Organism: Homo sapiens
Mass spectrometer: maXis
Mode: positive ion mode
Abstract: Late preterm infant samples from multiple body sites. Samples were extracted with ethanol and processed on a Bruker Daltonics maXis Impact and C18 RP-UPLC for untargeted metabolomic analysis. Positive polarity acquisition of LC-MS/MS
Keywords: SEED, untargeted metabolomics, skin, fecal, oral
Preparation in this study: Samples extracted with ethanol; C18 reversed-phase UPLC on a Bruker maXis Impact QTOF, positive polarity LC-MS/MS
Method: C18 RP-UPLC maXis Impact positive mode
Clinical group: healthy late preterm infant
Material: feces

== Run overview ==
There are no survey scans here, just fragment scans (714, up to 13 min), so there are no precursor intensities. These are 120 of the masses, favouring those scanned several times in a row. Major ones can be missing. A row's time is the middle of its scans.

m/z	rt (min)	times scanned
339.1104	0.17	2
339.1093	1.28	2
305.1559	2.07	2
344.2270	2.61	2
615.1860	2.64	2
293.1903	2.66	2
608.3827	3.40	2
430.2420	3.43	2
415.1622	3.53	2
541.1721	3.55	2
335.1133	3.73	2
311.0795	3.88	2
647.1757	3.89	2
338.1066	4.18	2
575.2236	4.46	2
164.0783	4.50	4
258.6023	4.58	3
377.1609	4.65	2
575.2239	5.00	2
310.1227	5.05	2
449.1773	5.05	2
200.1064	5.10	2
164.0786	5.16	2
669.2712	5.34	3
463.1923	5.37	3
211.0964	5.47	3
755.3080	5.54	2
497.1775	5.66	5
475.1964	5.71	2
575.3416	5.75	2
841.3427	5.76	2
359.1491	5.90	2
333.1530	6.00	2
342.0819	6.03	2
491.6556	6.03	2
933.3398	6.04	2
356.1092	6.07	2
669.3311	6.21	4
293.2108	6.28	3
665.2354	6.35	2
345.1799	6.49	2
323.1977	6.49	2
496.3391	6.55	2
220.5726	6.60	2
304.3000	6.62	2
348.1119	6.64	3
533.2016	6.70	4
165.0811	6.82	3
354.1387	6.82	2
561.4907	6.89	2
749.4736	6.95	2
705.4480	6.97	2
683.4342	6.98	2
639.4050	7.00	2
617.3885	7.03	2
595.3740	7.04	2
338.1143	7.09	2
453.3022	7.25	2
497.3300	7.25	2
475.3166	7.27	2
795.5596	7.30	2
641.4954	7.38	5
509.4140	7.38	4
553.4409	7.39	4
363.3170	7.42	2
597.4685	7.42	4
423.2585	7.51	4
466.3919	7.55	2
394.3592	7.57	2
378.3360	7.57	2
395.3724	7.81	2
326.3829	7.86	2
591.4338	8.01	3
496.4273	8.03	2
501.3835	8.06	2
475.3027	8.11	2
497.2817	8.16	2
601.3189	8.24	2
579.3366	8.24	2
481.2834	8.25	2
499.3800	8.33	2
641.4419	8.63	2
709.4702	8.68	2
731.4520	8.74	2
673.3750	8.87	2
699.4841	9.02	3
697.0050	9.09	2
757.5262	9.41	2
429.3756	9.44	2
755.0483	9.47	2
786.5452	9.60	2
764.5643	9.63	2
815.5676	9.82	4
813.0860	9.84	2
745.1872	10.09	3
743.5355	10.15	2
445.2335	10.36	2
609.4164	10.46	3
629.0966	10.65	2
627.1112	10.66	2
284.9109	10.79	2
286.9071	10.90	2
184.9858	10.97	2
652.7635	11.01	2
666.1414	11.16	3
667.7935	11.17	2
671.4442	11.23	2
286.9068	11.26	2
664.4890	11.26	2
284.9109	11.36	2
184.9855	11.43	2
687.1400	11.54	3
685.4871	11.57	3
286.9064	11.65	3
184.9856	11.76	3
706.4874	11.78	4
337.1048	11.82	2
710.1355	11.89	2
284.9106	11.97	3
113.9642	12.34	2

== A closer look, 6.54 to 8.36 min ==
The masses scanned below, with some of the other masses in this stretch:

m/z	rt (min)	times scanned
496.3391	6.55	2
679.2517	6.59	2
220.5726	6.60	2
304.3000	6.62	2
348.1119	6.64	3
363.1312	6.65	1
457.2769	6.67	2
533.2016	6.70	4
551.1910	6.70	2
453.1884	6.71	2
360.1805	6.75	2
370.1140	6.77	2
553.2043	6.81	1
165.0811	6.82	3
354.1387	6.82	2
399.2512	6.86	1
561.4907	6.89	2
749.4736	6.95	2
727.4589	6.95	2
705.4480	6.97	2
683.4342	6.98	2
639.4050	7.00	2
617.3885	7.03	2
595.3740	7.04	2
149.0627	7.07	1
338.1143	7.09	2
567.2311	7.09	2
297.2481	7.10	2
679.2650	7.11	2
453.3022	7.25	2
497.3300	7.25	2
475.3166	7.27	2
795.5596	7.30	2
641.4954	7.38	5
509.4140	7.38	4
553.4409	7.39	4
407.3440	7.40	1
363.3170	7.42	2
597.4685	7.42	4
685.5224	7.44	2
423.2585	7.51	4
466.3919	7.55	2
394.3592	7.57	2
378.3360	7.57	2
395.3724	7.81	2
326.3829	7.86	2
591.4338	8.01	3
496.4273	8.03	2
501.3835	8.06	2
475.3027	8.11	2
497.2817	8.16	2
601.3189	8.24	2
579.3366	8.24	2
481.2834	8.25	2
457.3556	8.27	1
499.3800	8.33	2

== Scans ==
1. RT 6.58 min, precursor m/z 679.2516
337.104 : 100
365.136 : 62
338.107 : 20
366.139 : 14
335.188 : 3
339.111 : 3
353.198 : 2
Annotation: Best ion formula, uncertain: C38H40NaO10+. This ion alone may not settle the call. (p = 0.56)

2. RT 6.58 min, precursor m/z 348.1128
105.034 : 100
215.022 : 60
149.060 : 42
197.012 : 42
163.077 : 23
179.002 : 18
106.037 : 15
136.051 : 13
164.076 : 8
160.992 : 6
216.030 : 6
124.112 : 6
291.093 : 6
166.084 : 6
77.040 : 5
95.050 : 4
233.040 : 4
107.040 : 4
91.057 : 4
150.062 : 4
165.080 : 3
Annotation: No confident match or formula.

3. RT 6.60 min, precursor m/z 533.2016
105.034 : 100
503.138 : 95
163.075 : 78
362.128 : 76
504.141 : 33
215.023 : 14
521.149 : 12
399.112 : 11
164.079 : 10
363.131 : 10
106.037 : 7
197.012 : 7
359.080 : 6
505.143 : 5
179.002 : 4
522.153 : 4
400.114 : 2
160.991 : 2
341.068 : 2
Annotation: Best ion formula, uncertain: C26H26FN8O4+. The call may need more than this one scan. (p = 0.76).
Structure candidates for C26H25FN8O4 [M+H]+, most likely first:
  C#CCN(Cc1cc2c(=O)[nH]c(C)nc2cc1C)c1ccc(C(=O)NC(CCc2nn[nH]n2)C(=O)O)c(F)c1: 57%
  none of these: 43%

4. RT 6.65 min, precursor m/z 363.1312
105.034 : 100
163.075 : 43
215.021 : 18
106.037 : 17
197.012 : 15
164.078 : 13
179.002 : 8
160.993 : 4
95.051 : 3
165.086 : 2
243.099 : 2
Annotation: Tentative formulas, best first: C14H24N2O7P+ 0.22.

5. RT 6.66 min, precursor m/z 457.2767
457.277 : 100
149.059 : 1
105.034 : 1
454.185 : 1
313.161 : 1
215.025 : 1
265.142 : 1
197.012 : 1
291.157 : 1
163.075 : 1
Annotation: Tentatively Bis[2-(2-butoxyethoxy)ethyl] hexandioate, CCCCOCCOCCOC(=O)CCCCC(=O)OCCOCCOCCCC or a related isomer (C22H42O8, [M+Na]+). This scan alone may not settle the call. (p = 0.61).
Peak assignments:
  m/z 105.034 C7H5O+
  m/z 163.075 C10H11O2+
  m/z 265.142 C13H22NaO4+ (C9H20O4 lost)
  m/z 313.161 C14H26NaO6+ (C8H16O2 lost)
  m/z 457.277 C22H42NaO8+ precursor
Structure candidates for C22H42O8 [M+Na]+, most likely first:
  Bis[2-(2-butoxyethoxy)ethyl] hexandioate, CCCCOCCOCCOC(=O)CCCCC(=O)OCCOCCOCCCC: 24%
  bis[2-(2-butoxyethoxy)ethyl] 2,3-dimethylbutanedioate, CCCCOCCOCCOC(=O)C(C)C(C)C(=O)OCCOCCOCCCC: 6%
  bis[2-(2-butoxyethoxy)ethyl] 3-methylpentanedioate, CCCCOCCOCCOC(=O)CC(C)CC(=O)OCCOCCOCCCC: 5%
  none of these: 65%

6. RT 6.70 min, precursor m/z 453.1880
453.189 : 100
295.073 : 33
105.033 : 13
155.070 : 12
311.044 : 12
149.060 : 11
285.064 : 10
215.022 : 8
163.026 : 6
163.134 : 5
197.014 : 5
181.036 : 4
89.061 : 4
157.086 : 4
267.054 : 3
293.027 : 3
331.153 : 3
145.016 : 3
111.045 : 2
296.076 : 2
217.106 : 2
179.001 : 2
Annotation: Best ion formula, uncertain: C24H30NaO7+. This scan alone may not settle the call.

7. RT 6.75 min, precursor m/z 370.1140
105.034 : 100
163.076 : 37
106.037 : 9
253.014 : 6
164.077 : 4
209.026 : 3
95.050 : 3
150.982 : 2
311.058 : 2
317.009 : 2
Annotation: Unassigned.

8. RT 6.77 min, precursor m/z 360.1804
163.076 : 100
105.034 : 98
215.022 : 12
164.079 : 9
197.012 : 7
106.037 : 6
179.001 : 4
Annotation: [M+NH4]+ of C20H22O5; best candidate, uncertain: Di(propylene glycol) dibenzoate, CC(COCC(C)OC(=O)c1ccccc1)OC(=O)c1ccccc1. (p = 0.62). Class: Benzene and substituted derivatives.
Peak assignments:
  m/z 105.034 C7H5O+
  m/z 163.076 C10H11O2+ (C10H15NO3 lost)
Structure candidates for C20H22O5 [M+NH4]+, most likely first:
  Di(propylene glycol) dibenzoate, CC(COCC(C)OC(=O)c1ccccc1)OC(=O)c1ccccc1: 62%
  2-(2-benzoyloxypropoxy)propyl benzoate, CC(COC(=O)c1ccccc1)OCC(C)OC(=O)c1ccccc1: 14%
  2-(1-benzoyloxypropan-2-yloxy)propyl benzoate, CC(COC(=O)c1ccccc1)OC(C)COC(=O)c1ccccc1: 6%
  3-(3-benzoyloxypropoxy)propyl benzoate, O=C(OCCCOCCCOC(=O)c1ccccc1)c1ccccc1: 4%
  none of these: 14%

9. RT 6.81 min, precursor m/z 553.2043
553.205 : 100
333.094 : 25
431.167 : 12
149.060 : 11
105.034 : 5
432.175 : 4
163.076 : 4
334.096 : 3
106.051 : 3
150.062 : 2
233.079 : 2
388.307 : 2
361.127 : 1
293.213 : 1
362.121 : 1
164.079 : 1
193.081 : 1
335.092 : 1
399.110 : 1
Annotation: C28H34NaO10+; most likely C28H34O10 as [M+Na]+. No structure assigned. (p = 0.75).
Peak assignments:
  m/z 105.034 C7H5O+
  m/z 149.060 C9H9O2+
  m/z 163.076 C10H11O2+
  m/z 293.213 C18H29O3+
  m/z 553.205 C28H34NaO10+ precursor
Structure candidates for C28H34O10 [M+Na]+, most likely first:
  bis[2-(2-benzoyloxyethoxy)ethyl] hexanedioate, O=C(CCCCC(=O)OCCOCCOC(=O)c1ccccc1)OCCOCCOC(=O)c1ccccc1: 7%
  O=C(CCC(=O)OCCOCCOC(=O)c1ccccc1)OCCCOCCCOC(=O)c1ccccc1 (in silico): 4%
  none of these: 89%

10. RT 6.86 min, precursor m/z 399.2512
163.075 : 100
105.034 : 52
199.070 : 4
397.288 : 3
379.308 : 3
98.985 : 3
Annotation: [M+H]+ of C18H39O7P; best candidate, uncertain: Tri(butoxyethyl)phosphate, CCCCOCCOP(=O)(OCCOCCCC)OCCOCCCC. This scan alone may not settle the call. (p = 0.70).
Peak assignments:
  m/z 105.034 C7H5O+
  m/z 163.075 C10H11O2+
Structure candidates for C18H39O7P [M+H]+, most likely first:
  Tri(butoxyethyl)phosphate, CCCCOCCOP(=O)(OCCOCCCC)OCCOCCCC: 75%
  tris[1-(2-methylpropoxy)ethyl] phosphate, CC(C)COC(C)OP(=O)(OC(C)OCC(C)C)OC(C)OCC(C)C: 3%
  tris[2-(2-methylpropoxy)ethyl] phosphate, CC(C)COCCOP(=O)(OCCOCC(C)C)OCCOCC(C)C: 3%
  none of these: 19%

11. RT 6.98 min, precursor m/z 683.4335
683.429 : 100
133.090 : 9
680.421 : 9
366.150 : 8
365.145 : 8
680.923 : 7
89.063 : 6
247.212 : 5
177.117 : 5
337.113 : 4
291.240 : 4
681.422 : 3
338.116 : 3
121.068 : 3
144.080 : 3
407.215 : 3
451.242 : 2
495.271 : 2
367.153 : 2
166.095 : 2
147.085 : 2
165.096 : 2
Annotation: Best ion formula, uncertain: C35H64NaO11+. This scan alone may not settle the call.

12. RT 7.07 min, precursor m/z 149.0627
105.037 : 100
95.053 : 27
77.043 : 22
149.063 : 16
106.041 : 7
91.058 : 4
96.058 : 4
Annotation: Tentative formulas, best first: C6H13O2S+ 0.43.

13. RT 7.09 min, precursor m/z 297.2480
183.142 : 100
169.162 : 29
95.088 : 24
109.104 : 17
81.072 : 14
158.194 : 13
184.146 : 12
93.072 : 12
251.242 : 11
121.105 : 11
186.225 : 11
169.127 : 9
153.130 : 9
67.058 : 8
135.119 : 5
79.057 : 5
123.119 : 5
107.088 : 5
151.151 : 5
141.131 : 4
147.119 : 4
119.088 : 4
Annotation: Neutral losses: CH2O2 to 251.242. By mass alone: 93.072 C7H9+.

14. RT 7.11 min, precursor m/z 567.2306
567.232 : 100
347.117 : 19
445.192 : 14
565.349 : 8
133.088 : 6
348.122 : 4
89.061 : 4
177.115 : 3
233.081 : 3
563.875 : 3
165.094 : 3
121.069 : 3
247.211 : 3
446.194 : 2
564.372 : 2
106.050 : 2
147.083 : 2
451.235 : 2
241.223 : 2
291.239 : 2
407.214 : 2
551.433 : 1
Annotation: By mass alone: 106.050 C3H8NO3+, 89.061 C4H9O2+. Often a marker: 89.061 (polyethylene glycol unit); isomers are possible.

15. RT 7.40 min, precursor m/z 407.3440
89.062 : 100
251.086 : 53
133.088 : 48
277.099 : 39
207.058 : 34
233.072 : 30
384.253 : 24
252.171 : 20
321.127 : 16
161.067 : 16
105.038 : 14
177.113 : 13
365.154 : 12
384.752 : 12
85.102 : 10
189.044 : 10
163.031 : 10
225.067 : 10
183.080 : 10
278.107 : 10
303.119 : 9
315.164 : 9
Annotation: By mass alone: 85.102 C6H13+.

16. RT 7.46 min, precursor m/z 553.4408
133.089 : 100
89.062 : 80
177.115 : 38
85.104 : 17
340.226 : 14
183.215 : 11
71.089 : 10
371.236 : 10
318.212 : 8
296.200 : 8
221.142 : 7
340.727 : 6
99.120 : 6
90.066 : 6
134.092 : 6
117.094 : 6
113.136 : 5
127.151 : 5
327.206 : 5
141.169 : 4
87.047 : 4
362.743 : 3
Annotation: Best ion formula, uncertain: C28H61N2O8+. This ion alone may not settle the call. (p = 0.88).
Peak assignments:
  m/z 296.200 C20H26NO+
  m/z 371.236 C15H35N2O8+ (C13H26 lost)

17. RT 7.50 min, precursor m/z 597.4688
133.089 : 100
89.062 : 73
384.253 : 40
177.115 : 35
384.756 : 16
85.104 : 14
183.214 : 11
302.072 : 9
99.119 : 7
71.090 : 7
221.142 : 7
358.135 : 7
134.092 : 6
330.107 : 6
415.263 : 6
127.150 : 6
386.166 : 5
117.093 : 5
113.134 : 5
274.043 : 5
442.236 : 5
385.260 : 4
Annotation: By mass alone: 127.150 C9H19+, 117.093 C6H13O2+, 113.134 C8H17+, 99.119 C7H15+.

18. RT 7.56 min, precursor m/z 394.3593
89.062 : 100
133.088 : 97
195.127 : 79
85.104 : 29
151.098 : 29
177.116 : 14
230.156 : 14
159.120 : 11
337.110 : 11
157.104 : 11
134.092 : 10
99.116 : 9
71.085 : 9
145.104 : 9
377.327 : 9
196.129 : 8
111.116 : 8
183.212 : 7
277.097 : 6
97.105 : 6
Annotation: By mass alone: 111.116 C8H15+, 99.116 C7H15+, 71.085 C5H11+.

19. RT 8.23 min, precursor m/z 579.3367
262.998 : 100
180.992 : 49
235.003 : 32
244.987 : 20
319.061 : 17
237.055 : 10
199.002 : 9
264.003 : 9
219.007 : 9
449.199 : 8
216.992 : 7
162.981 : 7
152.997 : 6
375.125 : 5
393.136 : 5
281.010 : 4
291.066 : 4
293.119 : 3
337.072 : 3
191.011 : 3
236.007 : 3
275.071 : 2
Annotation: Best ion formula, uncertain: C28H52O10P+. This scan alone may not settle the call.

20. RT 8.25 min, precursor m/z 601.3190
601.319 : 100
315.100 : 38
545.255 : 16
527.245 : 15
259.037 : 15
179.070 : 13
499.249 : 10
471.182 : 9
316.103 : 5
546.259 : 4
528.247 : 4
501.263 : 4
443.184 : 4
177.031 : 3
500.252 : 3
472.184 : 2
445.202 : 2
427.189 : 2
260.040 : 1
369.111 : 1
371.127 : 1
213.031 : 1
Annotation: C28H51NaO10P+; most likely C28H51O10P as [M+Na]+. No structure assigned. This scan alone may not settle the call. (p = 0.72).
Peak assignments:
  m/z 427.189 C19H33NaO7P+ (C9H18O3 lost)
  m/z 471.182 C20H33NaO9P+ (C8H18O lost)
  m/z 527.245 C24H41NaO9P+ (C4H10O lost)
  m/z 545.255 C24H43NaO10P+ (C4H8 lost)
  m/z 601.319 C28H51NaO10P+ precursor

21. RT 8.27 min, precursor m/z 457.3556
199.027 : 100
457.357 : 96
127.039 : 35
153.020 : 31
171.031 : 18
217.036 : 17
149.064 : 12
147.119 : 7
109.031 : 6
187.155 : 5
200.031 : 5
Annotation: Best ion formula, uncertain: C24H50NaO6+. This ion alone may not settle the call. Some main peaks are unassigned, so the spectrum may be mixed.

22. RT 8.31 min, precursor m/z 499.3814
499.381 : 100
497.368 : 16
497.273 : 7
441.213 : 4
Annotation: Best ion formula, uncertain: C32H51O4+. This scan alone may not settle the call.

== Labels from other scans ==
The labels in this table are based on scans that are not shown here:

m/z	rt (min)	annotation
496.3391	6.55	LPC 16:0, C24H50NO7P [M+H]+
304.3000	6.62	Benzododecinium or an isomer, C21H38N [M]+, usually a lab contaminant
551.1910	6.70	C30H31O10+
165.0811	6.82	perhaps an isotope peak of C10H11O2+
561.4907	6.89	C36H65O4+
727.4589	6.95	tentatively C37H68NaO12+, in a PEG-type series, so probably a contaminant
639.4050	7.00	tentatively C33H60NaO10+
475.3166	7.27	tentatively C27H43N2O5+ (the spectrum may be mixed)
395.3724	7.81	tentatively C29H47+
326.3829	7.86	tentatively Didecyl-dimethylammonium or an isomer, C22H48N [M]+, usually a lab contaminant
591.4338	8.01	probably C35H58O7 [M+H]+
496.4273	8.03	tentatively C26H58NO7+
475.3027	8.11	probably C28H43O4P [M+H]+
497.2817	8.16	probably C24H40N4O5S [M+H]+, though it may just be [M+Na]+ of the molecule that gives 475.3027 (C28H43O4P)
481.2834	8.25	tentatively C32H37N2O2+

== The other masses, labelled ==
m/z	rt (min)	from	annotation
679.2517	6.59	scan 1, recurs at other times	tentatively C38H40NaO10+ (perhaps background, or a peak's tail)
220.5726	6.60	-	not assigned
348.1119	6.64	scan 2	not assigned
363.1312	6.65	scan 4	not assigned
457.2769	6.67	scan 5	tentatively Bis[2-(2-butoxyethoxy)ethyl] hexandioate or an isomer, C22H42O8 [M+Na]+, usually a lab contaminant
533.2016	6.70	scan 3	tentatively C26H26FN8O4+
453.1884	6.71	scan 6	tentatively C24H30NaO7+
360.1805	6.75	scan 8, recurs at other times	tentatively Di(propylene glycol) dibenzoate, C20H22O5 [M+NH4]+, usually a lab contaminant (perhaps background, or a peak's tail)
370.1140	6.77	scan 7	not assigned
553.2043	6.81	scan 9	probably C28H34O10 [M+Na]+
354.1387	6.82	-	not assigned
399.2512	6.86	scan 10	tentatively Tri(butoxyethyl)phosphate, C18H39O7P [M+H]+, usually a lab contaminant
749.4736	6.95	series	probably a PEG-type polymer or detergent, one of a series 44.026 Da apart in neutral mass
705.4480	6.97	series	probably a PEG-type polymer or detergent, one of a series 44.026 Da apart in neutral mass
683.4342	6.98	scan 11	tentatively C35H64NaO11+, in a PEG-type series, so probably a contaminant
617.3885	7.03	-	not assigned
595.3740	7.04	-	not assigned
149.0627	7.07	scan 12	not assigned
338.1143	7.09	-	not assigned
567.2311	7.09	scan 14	not assigned
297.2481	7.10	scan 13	not assigned
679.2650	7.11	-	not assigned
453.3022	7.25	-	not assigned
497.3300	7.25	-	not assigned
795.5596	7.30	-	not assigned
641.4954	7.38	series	probably a PEG-type polymer or detergent, one of a series 44.026 Da apart in neutral mass
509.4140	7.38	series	probably a PEG-type polymer or detergent, one of a series 44.026 Da apart in neutral mass
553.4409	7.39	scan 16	tentatively C28H61N2O8+
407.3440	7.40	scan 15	not assigned
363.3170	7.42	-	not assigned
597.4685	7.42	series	probably a PEG-type polymer or detergent, one of a series 44.026 Da apart in neutral mass
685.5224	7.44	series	probably a PEG-type polymer or detergent, one of a series 44.026 Da apart in neutral mass
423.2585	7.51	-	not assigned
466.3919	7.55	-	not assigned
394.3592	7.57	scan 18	not assigned
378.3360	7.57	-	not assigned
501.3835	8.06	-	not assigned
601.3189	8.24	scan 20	probably C28H51O10P [M+Na]+
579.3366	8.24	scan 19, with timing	probably [M+H]+ of the molecule that gives 601.3189 (C28H51O10P)
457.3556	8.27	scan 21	tentatively C24H50NaO6+ (the spectrum may be mixed)
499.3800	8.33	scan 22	tentatively C32H51O4+

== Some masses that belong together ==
- At 8.24 min, 2 masses probably come from one molecule, C28H51O10P: 601.3189 [M+Na]+ and 579.3366 [M+H]+.